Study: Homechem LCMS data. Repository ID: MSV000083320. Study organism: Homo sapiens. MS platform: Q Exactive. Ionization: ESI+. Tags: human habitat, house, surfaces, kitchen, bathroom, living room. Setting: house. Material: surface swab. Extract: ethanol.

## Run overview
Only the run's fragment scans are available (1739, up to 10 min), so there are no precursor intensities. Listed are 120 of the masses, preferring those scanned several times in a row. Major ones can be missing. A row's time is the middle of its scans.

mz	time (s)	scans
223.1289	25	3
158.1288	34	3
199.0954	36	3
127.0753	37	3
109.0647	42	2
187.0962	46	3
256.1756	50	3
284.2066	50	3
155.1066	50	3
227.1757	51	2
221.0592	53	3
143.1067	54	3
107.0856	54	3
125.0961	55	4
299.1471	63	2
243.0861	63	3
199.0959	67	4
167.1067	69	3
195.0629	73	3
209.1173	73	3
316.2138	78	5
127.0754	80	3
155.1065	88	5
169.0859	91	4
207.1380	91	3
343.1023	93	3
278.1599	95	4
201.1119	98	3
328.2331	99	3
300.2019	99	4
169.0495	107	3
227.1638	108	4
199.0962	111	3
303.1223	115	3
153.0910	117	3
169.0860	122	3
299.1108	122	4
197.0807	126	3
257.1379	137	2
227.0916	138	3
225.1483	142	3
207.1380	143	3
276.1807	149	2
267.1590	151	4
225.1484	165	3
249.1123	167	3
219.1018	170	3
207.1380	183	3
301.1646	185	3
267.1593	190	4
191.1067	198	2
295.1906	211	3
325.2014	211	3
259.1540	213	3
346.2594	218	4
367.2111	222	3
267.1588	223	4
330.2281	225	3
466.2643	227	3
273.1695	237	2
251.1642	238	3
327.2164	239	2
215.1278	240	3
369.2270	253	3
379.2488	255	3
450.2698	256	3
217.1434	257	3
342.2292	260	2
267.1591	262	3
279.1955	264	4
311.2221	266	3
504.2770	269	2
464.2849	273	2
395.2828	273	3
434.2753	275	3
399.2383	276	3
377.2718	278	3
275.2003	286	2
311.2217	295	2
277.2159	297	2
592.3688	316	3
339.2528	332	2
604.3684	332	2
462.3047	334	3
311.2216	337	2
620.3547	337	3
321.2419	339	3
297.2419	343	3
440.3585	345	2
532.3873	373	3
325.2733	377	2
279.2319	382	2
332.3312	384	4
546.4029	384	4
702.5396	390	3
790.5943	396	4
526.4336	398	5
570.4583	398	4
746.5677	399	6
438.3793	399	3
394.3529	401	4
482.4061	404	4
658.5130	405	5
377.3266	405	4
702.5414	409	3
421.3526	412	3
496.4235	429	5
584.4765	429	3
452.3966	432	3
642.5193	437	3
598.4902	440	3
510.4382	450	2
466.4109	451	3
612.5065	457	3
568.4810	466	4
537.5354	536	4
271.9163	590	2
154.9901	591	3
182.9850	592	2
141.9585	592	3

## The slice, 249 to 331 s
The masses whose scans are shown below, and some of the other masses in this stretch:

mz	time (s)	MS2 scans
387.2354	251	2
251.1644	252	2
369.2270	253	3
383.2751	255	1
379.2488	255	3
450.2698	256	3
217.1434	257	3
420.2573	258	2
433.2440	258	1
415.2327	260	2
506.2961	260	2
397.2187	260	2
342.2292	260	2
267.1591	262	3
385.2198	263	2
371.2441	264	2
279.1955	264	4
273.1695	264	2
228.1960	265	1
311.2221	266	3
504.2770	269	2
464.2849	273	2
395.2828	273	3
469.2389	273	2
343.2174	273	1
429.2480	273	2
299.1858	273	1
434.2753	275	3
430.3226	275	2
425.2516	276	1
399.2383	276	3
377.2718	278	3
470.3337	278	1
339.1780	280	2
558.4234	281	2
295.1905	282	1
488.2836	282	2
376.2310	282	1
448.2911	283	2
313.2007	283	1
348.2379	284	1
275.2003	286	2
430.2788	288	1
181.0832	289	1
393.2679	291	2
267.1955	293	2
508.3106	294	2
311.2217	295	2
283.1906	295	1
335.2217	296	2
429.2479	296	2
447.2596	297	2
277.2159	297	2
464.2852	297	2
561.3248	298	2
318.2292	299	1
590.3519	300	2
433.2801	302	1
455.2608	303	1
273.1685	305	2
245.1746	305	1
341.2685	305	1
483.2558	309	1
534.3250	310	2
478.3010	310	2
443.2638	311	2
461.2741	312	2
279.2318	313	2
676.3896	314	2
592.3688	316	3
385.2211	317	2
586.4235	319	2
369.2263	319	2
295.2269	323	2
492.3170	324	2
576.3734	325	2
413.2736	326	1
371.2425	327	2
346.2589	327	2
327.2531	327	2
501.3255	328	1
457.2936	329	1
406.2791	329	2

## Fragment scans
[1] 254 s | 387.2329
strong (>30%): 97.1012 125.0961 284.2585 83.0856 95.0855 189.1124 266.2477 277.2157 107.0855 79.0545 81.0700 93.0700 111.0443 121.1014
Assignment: Fragments with one fitting formula: 121.1014 C9H13+, 111.0443 C6H7O2+, 107.0855 C8H11+, 97.1012 C7H13+, 95.0855 C7H11+, 93.0700 C7H9+, 83.0856 C6H11+, 81.0700 C6H9+, 79.0545 C6H7+. Formula: undetermined. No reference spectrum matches.

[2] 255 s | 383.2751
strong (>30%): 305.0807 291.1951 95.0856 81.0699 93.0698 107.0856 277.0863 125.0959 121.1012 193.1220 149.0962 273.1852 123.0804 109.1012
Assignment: Fragments with one fitting formula: 149.0962 C10H13O+, 123.0804 C8H11O+, 121.1012 C9H13+, 109.1012 C8H13+, 107.0856 C8H11+, 95.0856 C7H11+, 93.0698 C7H9+, 81.0699 C6H9+. Formula: undetermined. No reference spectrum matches.

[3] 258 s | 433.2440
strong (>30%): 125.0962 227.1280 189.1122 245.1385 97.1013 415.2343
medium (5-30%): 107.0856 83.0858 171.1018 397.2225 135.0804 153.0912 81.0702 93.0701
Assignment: Best ion formula, uncertain: C21H37O9+.
Peak formulas, by exact mass: 81.0702 C6H9+; 83.0858 C6H11+; 93.0701 C7H9+; 97.1013 C7H13+; 107.0856 C8H11+; 153.0912 C9H13O2+; 171.1018 C9H15O3+; 189.1122 C9H17O4+; 227.1280 C12H19O4+; 245.1385 C12H21O5+ (loss of C9H16O4); 397.2225 C21H33O7+ (loss of 2 H2O); 415.2343 C21H35O8+ (loss of H2O)

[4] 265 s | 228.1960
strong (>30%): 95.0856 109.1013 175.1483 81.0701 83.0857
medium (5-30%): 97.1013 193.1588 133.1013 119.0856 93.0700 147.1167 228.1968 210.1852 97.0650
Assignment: Ion formula C13H26NO2+; adduct and structure open. Estimated probability 1.00. Class: Fatty Acyls.
Peak formulas, by exact mass: 81.0701 C6H9+ (loss of C7H17NO2); 83.0857 C6H11+ (loss of C7H15NO2); 93.0700 C7H9+; 95.0856 C7H11+ (loss of C6H15NO2); 97.0650 C6H9O+ (loss of C7H17NO); 97.1013 C7H13+ (loss of C6H13NO2); 109.1013 C8H13+ (loss of C5H13NO2); 119.0856 C9H11+; 133.1013 C10H13+; 147.1167 C11H15+; 175.1483 C13H19+ (loss of 2 H2O + NH3); 193.1588 C13H21O+ (loss of H2O + NH3); 210.1852 C13H24NO+ (loss of H2O); 228.1968 precursor

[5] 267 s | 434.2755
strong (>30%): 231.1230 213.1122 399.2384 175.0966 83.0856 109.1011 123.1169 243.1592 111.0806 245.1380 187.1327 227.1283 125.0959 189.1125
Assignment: Ion C21H40NO8+, likely [M+NH4]+ of C21H36O8; structure open. Estimated probability 0.98.
Peak formulas, by exact mass: 83.0856 C6H11+; 109.1011 C8H13+; 111.0806 C7H11O+; 123.1169 C9H15+; 175.0966 C8H15O4+; 187.1327 C10H19O3+; 189.1125 C9H17O4+; 213.1122 C11H17O4+; 227.1283 C12H19O4+; 231.1230 C11H19O5+; 243.1592 C13H23O4+ (loss of C8H17NO4); 245.1380 C12H21O5+ (loss of C9H19NO3); 399.2384 C21H35O7+ (loss of H2O + NH3)

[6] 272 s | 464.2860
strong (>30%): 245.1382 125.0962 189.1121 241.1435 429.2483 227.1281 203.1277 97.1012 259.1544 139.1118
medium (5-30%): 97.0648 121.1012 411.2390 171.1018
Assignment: Ion C22H42NO9+, likely [M+NH4]+ of C22H38O9; structure open. Estimated probability 0.95.
Peak formulas, by exact mass: 97.0648 C6H9O+; 97.1012 C7H13+; 121.1012 C9H13+; 139.1118 C9H15O+; 171.1018 C9H15O3+; 189.1121 C9H17O4+; 203.1277 C10H19O4+; 227.1281 C12H19O4+; 241.1435 C13H21O4+; 245.1382 C12H21O5+; 259.1544 C13H23O5+; 411.2390 C22H35O7+ (loss of 2 H2O + NH3); 429.2483 C22H37O8+ (loss of H2O + NH3)
Chance of each structure for C22H38O9 [M+NH4]+: COC(=O)CCCCCCCC(=O)OCC(O)COC(=O)CCCCCCCC(=O)O (in silico) 0.05; COC(=O)CCCCCCCC(=O)OC(CO)COC(=O)CCCCCCCC(=O)O (in silico) 0.04; COC(=O)CCCCCCCC(=O)OCC(CO)OC(=O)CCCCCCCC(=O)O (in silico) 0.04; other 0.87

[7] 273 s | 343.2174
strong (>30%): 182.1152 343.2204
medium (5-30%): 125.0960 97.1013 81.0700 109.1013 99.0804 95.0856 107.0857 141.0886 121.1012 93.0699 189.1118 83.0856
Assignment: Fragments with one fitting formula: 121.1012 C9H13+, 109.1013 C8H13+, 107.0857 C8H11+, 99.0804 C6H11O+, 97.1013 C7H13+, 95.0856 C7H11+, 93.0699 C7H9+, 83.0856 C6H11+, 81.0700 C6H9+. Formula: undetermined. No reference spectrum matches.

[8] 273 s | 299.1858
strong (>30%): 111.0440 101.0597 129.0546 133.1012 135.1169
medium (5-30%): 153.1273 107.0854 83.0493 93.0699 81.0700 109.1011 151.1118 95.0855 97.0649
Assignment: Ion formula C16H27O5+; adduct and structure open. Estimated probability 1.00.
Peak formulas, by exact mass: 81.0700 C6H9+; 83.0493 C5H7O+; 93.0699 C7H9+; 95.0855 C7H11+; 97.0649 C6H9O+; 101.0597 C5H9O2+ (loss of C11H18O3); 107.0854 C8H11+ (loss of C8H16O5); 109.1011 C8H13+ (loss of C8H14O5); 111.0440 C6H7O2+ (loss of C10H20O3); 129.0546 C6H9O3+ (loss of C10H18O2); 133.1012 C10H13+ (loss of C6H14O5); 135.1169 C10H15+ (loss of C6H12O5); 151.1118 C10H15O+ (loss of C6H12O4); 153.1273 C10H17O+ (loss of C6H10O4)

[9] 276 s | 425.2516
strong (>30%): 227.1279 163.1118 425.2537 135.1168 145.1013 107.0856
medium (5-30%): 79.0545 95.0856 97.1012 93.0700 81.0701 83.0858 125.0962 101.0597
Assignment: Best ion formula, uncertain: C23H37O7+. Estimated probability 0.81.
Peak formulas, by exact mass: 79.0545 C6H7+; 81.0701 C6H9+; 83.0858 C6H11+; 93.0700 C7H9+; 95.0856 C7H11+; 97.1012 C7H13+; 101.0597 C5H9O2+; 107.0856 C8H11+; 135.1168 C10H15+; 145.1013 C11H13+; 163.1118 C11H15O+; 227.1279 C12H19O4+ (loss of C11H18O3); 425.2537 precursor

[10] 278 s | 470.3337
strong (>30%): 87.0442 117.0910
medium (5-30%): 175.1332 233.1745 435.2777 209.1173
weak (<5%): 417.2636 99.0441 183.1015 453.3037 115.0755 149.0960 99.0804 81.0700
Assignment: Ion C22H48NO9+, likely [M+NH4]+ of C22H44O9; structure open. Estimated probability 0.93.
Peak formulas, by exact mass: 87.0442 C4H7O2+; 99.0441 C5H7O2+; 115.0755 C6H11O2+; 117.0910 C6H13O2+; 175.1332 C9H19O3+; 183.1015 C10H15O3+; 209.1173 C12H17O3+; 233.1745 C12H25O4+; 453.3037 C22H45O9+ (loss of NH3)

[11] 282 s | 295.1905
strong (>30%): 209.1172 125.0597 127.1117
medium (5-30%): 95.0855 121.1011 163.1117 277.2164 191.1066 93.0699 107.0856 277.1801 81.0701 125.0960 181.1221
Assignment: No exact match. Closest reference: Walleminone, C=C1CC(O)C(O)C(C)C(=O)CC2C1CC2(C)C ([M+H]+ 253.1798), shifted by +42.0106 (+C2H2O). Ion C17H27O4+, neutral C17H26O4. The formula is firmer than the structure.
Peak formulas, by exact mass: 81.0701 C6H9+; 93.0699 C7H9+; 95.0855 C7H11+; 107.0856 C8H11+ (loss of C9H16O4); 121.1011 C9H13+ (loss of C8H14O4); 125.0597 C7H9O2+ (loss of C10H18O2); 163.1117 C11H15O+ (loss of C6H12O3); 181.1221 C11H17O2+ (loss of C6H10O2); 191.1066 C12H15O2+ (loss of C5H12O2); 209.1172 C12H17O3+ (loss of C5H10O); 277.1801 C17H25O3+ (loss of H2O)

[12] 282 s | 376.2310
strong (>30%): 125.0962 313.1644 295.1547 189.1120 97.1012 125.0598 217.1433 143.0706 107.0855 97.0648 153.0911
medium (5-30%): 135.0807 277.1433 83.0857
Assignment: Fragments with one fitting formula: 143.0706 C7H11O3+, 125.0598 C7H9O2+, 107.0855 C8H11+, 97.1012 C7H13+, 97.0648 C6H9O+, 83.0857 C6H11+. Formula: undetermined. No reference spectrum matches.

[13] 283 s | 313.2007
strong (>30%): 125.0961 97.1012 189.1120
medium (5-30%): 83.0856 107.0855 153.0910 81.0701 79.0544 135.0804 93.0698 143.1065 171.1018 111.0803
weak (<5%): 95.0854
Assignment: Best ion formula, uncertain: C17H29O5+. Estimated probability 0.88.
Peak formulas, by exact mass: 79.0544 C6H7+; 81.0701 C6H9+; 83.0856 C6H11+; 93.0698 C7H9+; 95.0854 C7H11+; 97.1012 C7H13+; 107.0855 C8H11+; 111.0803 C7H11O+; 143.1065 C8H15O2+ (loss of C9H14O3); 153.0910 C9H13O2+ (loss of C8H16O3); 171.1018 C9H15O3+ (loss of C8H14O2); 189.1120 C9H17O4+ (loss of C8H12O)

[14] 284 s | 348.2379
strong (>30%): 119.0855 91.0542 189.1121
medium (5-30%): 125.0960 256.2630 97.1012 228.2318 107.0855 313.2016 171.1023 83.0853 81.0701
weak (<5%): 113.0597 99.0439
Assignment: Best ion formula, uncertain: C17H34NO6+. Estimated probability 0.53.
Peak formulas, by exact mass: 81.0701 C6H9+; 83.0853 C6H11+; 91.0542 C7H7+; 97.1012 C7H13+; 99.0439 C5H7O2+; 107.0855 C8H11+; 113.0597 C6H9O2+; 119.0855 C9H11+; 171.1023 C9H15O3+ (loss of C8H19NO3); 189.1121 C9H17O4+ (loss of C8H17NO2); 228.2318 C14H30NO+ (loss of C3H4O5); 313.2016 C17H29O5+ (loss of H2O + NH3)

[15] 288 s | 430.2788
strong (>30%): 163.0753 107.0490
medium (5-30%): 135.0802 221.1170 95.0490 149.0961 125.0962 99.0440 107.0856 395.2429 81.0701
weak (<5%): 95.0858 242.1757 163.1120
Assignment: Best ion formula, uncertain: C20H41NNaO7+. Another ion of the same compound would help confirm this. Estimated probability 0.51.
Peak formulas, by exact mass: 81.0701 C6H9+; 95.0490 C6H7O+; 95.0858 C7H11+; 99.0440 C5H7O2+; 107.0490 C7H7O+; 107.0856 C8H11+; 149.0961 C10H13O+; 163.0753 C10H11O2+; 221.1170 C13H17O3+

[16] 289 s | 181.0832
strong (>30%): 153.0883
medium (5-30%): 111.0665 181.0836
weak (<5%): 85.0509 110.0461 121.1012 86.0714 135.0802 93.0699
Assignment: Best ion formula, uncertain: C6H9N6O+. Estimated probability 0.81.
Peak formulas, by exact mass: 111.0665 C4H7N4+ (loss of C2H2N2O); 181.0836 precursor

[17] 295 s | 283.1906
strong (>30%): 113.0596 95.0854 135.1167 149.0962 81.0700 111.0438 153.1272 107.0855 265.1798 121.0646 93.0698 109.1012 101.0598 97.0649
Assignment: Ion formula C16H27O4+; adduct and structure open. Estimated probability 0.98.
Peak formulas, by exact mass: 81.0700 C6H9+; 93.0698 C7H9+ (loss of C9H18O4); 95.0854 C7H11+ (loss of C9H16O4); 97.0649 C6H9O+ (loss of C10H18O3); 101.0598 C5H9O2+ (loss of C11H18O2); 107.0855 C8H11+ (loss of C8H16O4); 109.1012 C8H13+ (loss of C8H14O4); 111.0438 C6H7O2+ (loss of C10H20O2); 113.0596 C6H9O2+ (loss of C10H18O2); 121.0646 C8H9O+ (loss of C8H18O3); 135.1167 C10H15+ (loss of C6H12O4); 149.0962 C10H13O+ (loss of C6H14O3); 153.1272 C10H17O+ (loss of C6H10O3); 265.1798 C16H25O3+ (loss of H2O)

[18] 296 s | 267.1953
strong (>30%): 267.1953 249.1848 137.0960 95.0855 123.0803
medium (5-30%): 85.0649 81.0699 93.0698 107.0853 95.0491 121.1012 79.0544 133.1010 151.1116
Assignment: Ion formula C16H27O3+; adduct and structure open. Estimated probability 1.00.
Peak formulas, by exact mass: 79.0544 C6H7+ (loss of C10H20O3); 81.0699 C6H9+ (loss of C10H18O3); 85.0649 C5H9O+ (loss of C11H18O2); 93.0698 C7H9+ (loss of C9H18O3); 95.0491 C6H7O+ (loss of C10H20O2); 95.0855 C7H11+ (loss of C9H16O3); 107.0853 C8H11+ (loss of C8H16O3); 121.1012 C9H13+ (loss of C7H14O3); 123.0803 C8H11O+ (loss of C8H16O2); 133.1010 C10H13+ (loss of C6H14O3); 137.0960 C9H13O+ (loss of C7H14O2); 151.1116 C10H15O+ (loss of C6H12O2); 249.1848 C16H25O2+ (loss of H2O); 267.1953 precursor

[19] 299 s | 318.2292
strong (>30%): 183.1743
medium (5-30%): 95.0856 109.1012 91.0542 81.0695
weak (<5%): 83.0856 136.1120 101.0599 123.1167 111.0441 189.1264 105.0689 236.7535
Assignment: Fragments with one fitting formula: 109.1012 C8H13+, 95.0856 C7H11+, 91.0542 C7H7+, 81.0695 C6H9+. Formula: undetermined. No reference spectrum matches.

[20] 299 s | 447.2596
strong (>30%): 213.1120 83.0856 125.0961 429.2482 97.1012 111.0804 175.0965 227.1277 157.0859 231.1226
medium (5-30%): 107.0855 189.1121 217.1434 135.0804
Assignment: Ion C22H39O9+, likely [M+H]+ of C22H38O9; structure open. Estimated probability 1.00.
Peak formulas, by exact mass: 83.0856 C6H11+; 97.1012 C7H13+; 107.0855 C8H11+; 111.0804 C7H11O+; 157.0859 C8H13O3+; 175.0965 C8H15O4+; 189.1121 C9H17O4+; 213.1120 C11H17O4+; 217.1434 C11H21O4+; 227.1277 C12H19O4+; 231.1226 C11H19O5+; 429.2482 C22H37O8+ (loss of H2O)

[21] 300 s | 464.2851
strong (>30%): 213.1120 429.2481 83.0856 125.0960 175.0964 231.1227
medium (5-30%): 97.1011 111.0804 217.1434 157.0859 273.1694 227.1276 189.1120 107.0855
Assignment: Comes out with scan 20, and the two masses fit one molecule, C22H38O9, as [M+H]+ there and [M+NH4]+ here. So this ion is probably C22H42NO9+.
Peak formulas, by exact mass: 83.0856 C6H11+; 97.1011 C7H13+; 107.0855 C8H11+; 111.0804 C7H11O+; 157.0859 C8H13O3+; 175.0964 C8H15O4+; 189.1120 C9H17O4+; 213.1120 C11H17O4+; 217.1434 C11H21O4+; 227.1276 C12H19O4+; 231.1227 C11H19O5+; 273.1694 C14H25O5+ (loss of C8H17NO4); 429.2481 C22H37O8+ (loss of H2O + NH3)

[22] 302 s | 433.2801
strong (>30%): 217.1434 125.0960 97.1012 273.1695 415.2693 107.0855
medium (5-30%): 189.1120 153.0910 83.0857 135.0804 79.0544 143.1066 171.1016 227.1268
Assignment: Best ion formula, uncertain: C22H41O8+. Estimated probability 0.88.
Peak formulas, by exact mass: 79.0544 C6H7+; 83.0857 C6H11+; 97.1012 C7H13+; 107.0855 C8H11+; 143.1066 C8H15O2+; 153.0910 C9H13O2+; 171.1016 C9H15O3+; 189.1120 C9H17O4+; 217.1434 C11H21O4+; 227.1268 C12H19O4+; 273.1695 C14H25O5+ (loss of C8H16O3); 415.2693 C22H39O7+ (loss of H2O)

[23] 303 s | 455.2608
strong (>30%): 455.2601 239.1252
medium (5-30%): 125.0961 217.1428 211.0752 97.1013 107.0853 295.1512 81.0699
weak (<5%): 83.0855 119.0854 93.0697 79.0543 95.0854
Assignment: Ion formula C22H40NaO8+; adduct and structure open. Another ion of the same compound would help confirm this. Estimated probability 0.96.
Peak formulas, by exact mass: 79.0543 C6H7+; 81.0699 C6H9+; 83.0855 C6H11+; 93.0697 C7H9+; 95.0854 C7H11+; 97.1013 C7H13+; 107.0853 C8H11+; 119.0854 C9H11+; 211.0752 C14H11O2+; 217.1428 C11H21O4+; 239.1252 C11H20NaO4+; 295.1512 C14H24NaO5+ (loss of C8H16O3); 455.2601 precursor

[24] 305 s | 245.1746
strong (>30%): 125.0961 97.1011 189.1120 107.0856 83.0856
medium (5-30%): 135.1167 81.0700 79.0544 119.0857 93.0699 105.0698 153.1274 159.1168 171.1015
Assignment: Ion C13H25O4+, likely [M+H]+ of C13H24O4; structure open. Estimated probability 0.99.
Peak formulas, by exact mass: 79.0544 C6H7+; 81.0700 C6H9+ (loss of C7H16O4); 83.0856 C6H11+ (loss of C7H14O4); 93.0699 C7H9+; 97.1011 C7H13+ (loss of C6H12O4); 105.0698 C8H9+; 107.0856 C8H11+; 119.0857 C9H11+; 135.1167 C10H15+; 153.1274 C10H17O+ (loss of C3H8O3); 159.1168 C12H15+; 171.1015 C9H15O3+ (loss of C4H10O); 189.1120 C9H17O4+ (loss of C4H8)

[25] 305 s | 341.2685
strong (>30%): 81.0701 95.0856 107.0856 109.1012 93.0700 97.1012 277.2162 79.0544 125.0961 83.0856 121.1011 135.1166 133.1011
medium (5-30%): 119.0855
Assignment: Ion C20H37O4+, likely [M+H]+ of C20H36O4; structure open. Estimated probability 0.83.
Peak formulas, by exact mass: 79.0544 C6H7+; 81.0701 C6H9+; 83.0856 C6H11+; 93.0700 C7H9+; 95.0856 C7H11+; 97.1012 C7H13+; 107.0856 C8H11+; 109.1012 C8H13+; 119.0855 C9H11+; 121.1011 C9H13+; 133.1011 C10H13+; 135.1166 C10H15+; 277.2162 C18H29O2+

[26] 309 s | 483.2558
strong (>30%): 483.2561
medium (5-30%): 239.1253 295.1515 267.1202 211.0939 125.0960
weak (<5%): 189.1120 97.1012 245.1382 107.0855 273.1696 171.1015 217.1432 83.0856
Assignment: Ion C23H40NaO9+, likely [M+Na]+ of C23H40O9; structure open. Estimated probability 0.98. Class: Glycerolipids.
Peak formulas, by exact mass: 83.0856 C6H11+; 97.1012 C7H13+; 107.0855 C8H11+; 171.1015 C9H15O3+; 189.1120 C9H17O4+; 211.0939 C9H16NaO4+; 217.1432 C11H21O4+; 239.1253 C11H20NaO4+; 245.1382 C12H21O5+; 267.1202 C12H20NaO5+; 273.1696 C14H25O5+; 295.1515 C14H24NaO5+ (loss of C9H16O4); 483.2561 precursor
Chance of each structure for C23H40O9 [M+Na]+: CCOC(=O)CCCCCCCC(=O)OCC(CO)OC(=O)CCCCCCCC(=O)O (in silico) 0.07; CCOC(=O)CCCCCCCC(=O)OCC(O)COC(=O)CCCCCCCC(=O)O (in silico) 0.03; other 0.90

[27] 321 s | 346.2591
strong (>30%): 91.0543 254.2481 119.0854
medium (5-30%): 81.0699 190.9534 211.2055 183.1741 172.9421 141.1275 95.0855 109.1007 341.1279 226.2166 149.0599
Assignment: Ion formula C18H36NO5+; adduct and structure open. A better scan would help confirm this. Estimated probability 0.93.
Peak formulas, by exact mass: 81.0699 C6H9+; 91.0543 C7H7+; 95.0855 C7H11+; 109.1007 C8H13+; 119.0854 C9H11+; 141.1275 C9H17O+; 149.0599 C9H9O2+; 183.1741 C12H23O+ (loss of C6H13NO4); 211.2055 C14H27O+ (loss of C4H9NO4); 226.2166 C14H28NO+ (loss of C4H8O4); 254.2481 C16H32NO+ (loss of C2H4O4)

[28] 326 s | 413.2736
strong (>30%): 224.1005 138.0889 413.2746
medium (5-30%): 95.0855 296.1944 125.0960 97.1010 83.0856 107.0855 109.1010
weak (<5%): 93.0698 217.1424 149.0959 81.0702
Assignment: Fragments with one fitting formula: 109.1010 C8H13+, 107.0855 C8H11+, 97.1010 C7H13+, 95.0855 C7H11+, 83.0856 C6H11+. Formula: undetermined. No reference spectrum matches.

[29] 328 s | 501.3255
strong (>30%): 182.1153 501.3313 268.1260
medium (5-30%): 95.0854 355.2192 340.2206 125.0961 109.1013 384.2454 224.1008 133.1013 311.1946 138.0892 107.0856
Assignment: Fragments with one fitting formula: 133.1013 C10H13+, 109.1013 C8H13+, 107.0856 C8H11+, 95.0854 C7H11+. Formula: undetermined. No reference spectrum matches.

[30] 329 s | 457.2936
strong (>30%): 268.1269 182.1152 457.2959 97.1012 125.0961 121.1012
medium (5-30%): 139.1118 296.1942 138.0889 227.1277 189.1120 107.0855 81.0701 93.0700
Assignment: Best ion formula, uncertain: C20H45N2O7S+. Another ion of the same compound would help confirm this. Estimated probability 0.81.
Peak formulas, by exact mass: 81.0701 C6H9+; 93.0700 C7H9+; 97.1012 C7H13+; 107.0855 C8H11+; 121.1012 C9H13+; 139.1118 C9H15O+; 189.1120 C9H17O4+; 227.1277 C12H19O4+; 457.2959 precursor

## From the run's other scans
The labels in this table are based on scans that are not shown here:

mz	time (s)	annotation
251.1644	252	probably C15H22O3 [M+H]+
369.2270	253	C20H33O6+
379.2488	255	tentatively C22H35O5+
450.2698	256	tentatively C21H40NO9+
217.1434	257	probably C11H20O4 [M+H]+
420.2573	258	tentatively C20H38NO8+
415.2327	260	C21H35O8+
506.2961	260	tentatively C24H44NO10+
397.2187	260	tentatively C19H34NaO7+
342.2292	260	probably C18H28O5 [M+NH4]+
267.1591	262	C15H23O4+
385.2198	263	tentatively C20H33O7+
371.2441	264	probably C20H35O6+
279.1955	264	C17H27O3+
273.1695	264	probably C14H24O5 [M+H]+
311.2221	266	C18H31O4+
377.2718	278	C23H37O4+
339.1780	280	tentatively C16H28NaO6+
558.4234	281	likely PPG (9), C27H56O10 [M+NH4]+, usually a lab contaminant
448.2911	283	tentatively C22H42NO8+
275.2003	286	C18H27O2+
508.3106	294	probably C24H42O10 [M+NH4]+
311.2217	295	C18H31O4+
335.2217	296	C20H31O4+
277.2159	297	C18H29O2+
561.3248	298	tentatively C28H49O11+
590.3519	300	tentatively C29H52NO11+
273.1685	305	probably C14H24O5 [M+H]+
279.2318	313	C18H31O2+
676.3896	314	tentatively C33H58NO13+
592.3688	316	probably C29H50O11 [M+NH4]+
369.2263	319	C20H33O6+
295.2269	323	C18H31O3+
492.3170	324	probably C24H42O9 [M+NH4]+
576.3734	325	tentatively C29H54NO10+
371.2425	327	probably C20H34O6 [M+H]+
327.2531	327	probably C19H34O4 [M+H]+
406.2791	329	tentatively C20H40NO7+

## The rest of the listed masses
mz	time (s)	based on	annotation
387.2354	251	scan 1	unassigned
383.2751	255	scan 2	unassigned
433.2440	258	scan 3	tentatively C21H37O9+
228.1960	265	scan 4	C13H26NO2+
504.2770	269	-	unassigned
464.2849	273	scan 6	probably C22H38O9 [M+NH4]+
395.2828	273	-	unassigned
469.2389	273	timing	probably [M+Na]+ of the molecule that gives 464.2849 (C22H38O9)
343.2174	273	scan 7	unassigned
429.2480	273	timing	probably [M+H-H2O]+ of the molecule that gives 464.2849 (C22H38O9)
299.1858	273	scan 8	C16H27O5+
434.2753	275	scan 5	probably C21H36O8 [M+NH4]+
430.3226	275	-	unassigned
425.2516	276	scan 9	tentatively C23H37O7+
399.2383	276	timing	probably [M+H-H2O]+ of the molecule that gives 434.2753 (C21H36O8)
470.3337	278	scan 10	probably C22H44O9 [M+NH4]+
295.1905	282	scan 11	probably C17H26O4 [M+H]+
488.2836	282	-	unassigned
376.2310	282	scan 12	unassigned
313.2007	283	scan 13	tentatively C17H29O5+
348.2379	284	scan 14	tentatively C17H34NO6+
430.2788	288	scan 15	tentatively C20H41NNaO7+
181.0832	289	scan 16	tentatively C6H9N6O+
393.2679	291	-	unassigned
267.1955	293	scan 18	C16H27O3+
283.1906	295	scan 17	C16H27O4+
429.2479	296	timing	probably [M+H-H2O]+ of the molecule that gives 447.2596 (C22H38O9)
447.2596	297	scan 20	probably C22H38O9 [M+H]+
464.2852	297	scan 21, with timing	probably [M+NH4]+ of the molecule that gives 447.2596 (C22H38O9)
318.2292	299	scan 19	unassigned
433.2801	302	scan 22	tentatively C22H41O8+
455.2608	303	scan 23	probably C22H40NaO8+
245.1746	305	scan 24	probably C13H24O4 [M+H]+
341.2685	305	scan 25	probably C20H36O4 [M+H]+
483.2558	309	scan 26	probably C23H40O9 [M+Na]+
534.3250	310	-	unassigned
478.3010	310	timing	probably [M+NH4]+ of the molecule that gives 483.2558 (C23H40O9)
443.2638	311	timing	probably [M+H-H2O]+ of the molecule that gives 483.2558 (C23H40O9)
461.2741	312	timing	probably [M+H]+ of the molecule that gives 483.2558 (C23H40O9)
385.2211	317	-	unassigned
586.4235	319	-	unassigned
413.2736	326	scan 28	unassigned
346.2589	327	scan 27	probably C18H36NO5+
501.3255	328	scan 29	unassigned
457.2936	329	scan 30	tentatively C20H45N2O7S+

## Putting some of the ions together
- At 273 s, 3 masses probably come from one molecule, C22H38O9: 464.2849 [M+NH4]+, 469.2389 [M+Na]+ and 429.2480 [M+H-H2O]+.
- At 275 s, 2 masses probably come from one molecule, C21H36O8: 434.2753 [M+NH4]+ and 399.2383 [M+H-H2O]+.
- At 297 s, 3 masses probably come from one molecule, C22H38O9: 447.2596 [M+H]+, 464.2852 [M+NH4]+ and 429.2479 [M+H-H2O]+.
- At 309 s, 4 masses probably come from one molecule, C23H40O9: 483.2558 [M+Na]+, 461.2741 [M+H]+, 478.3010 [M+NH4]+ and 443.2638 [M+H-H2O]+.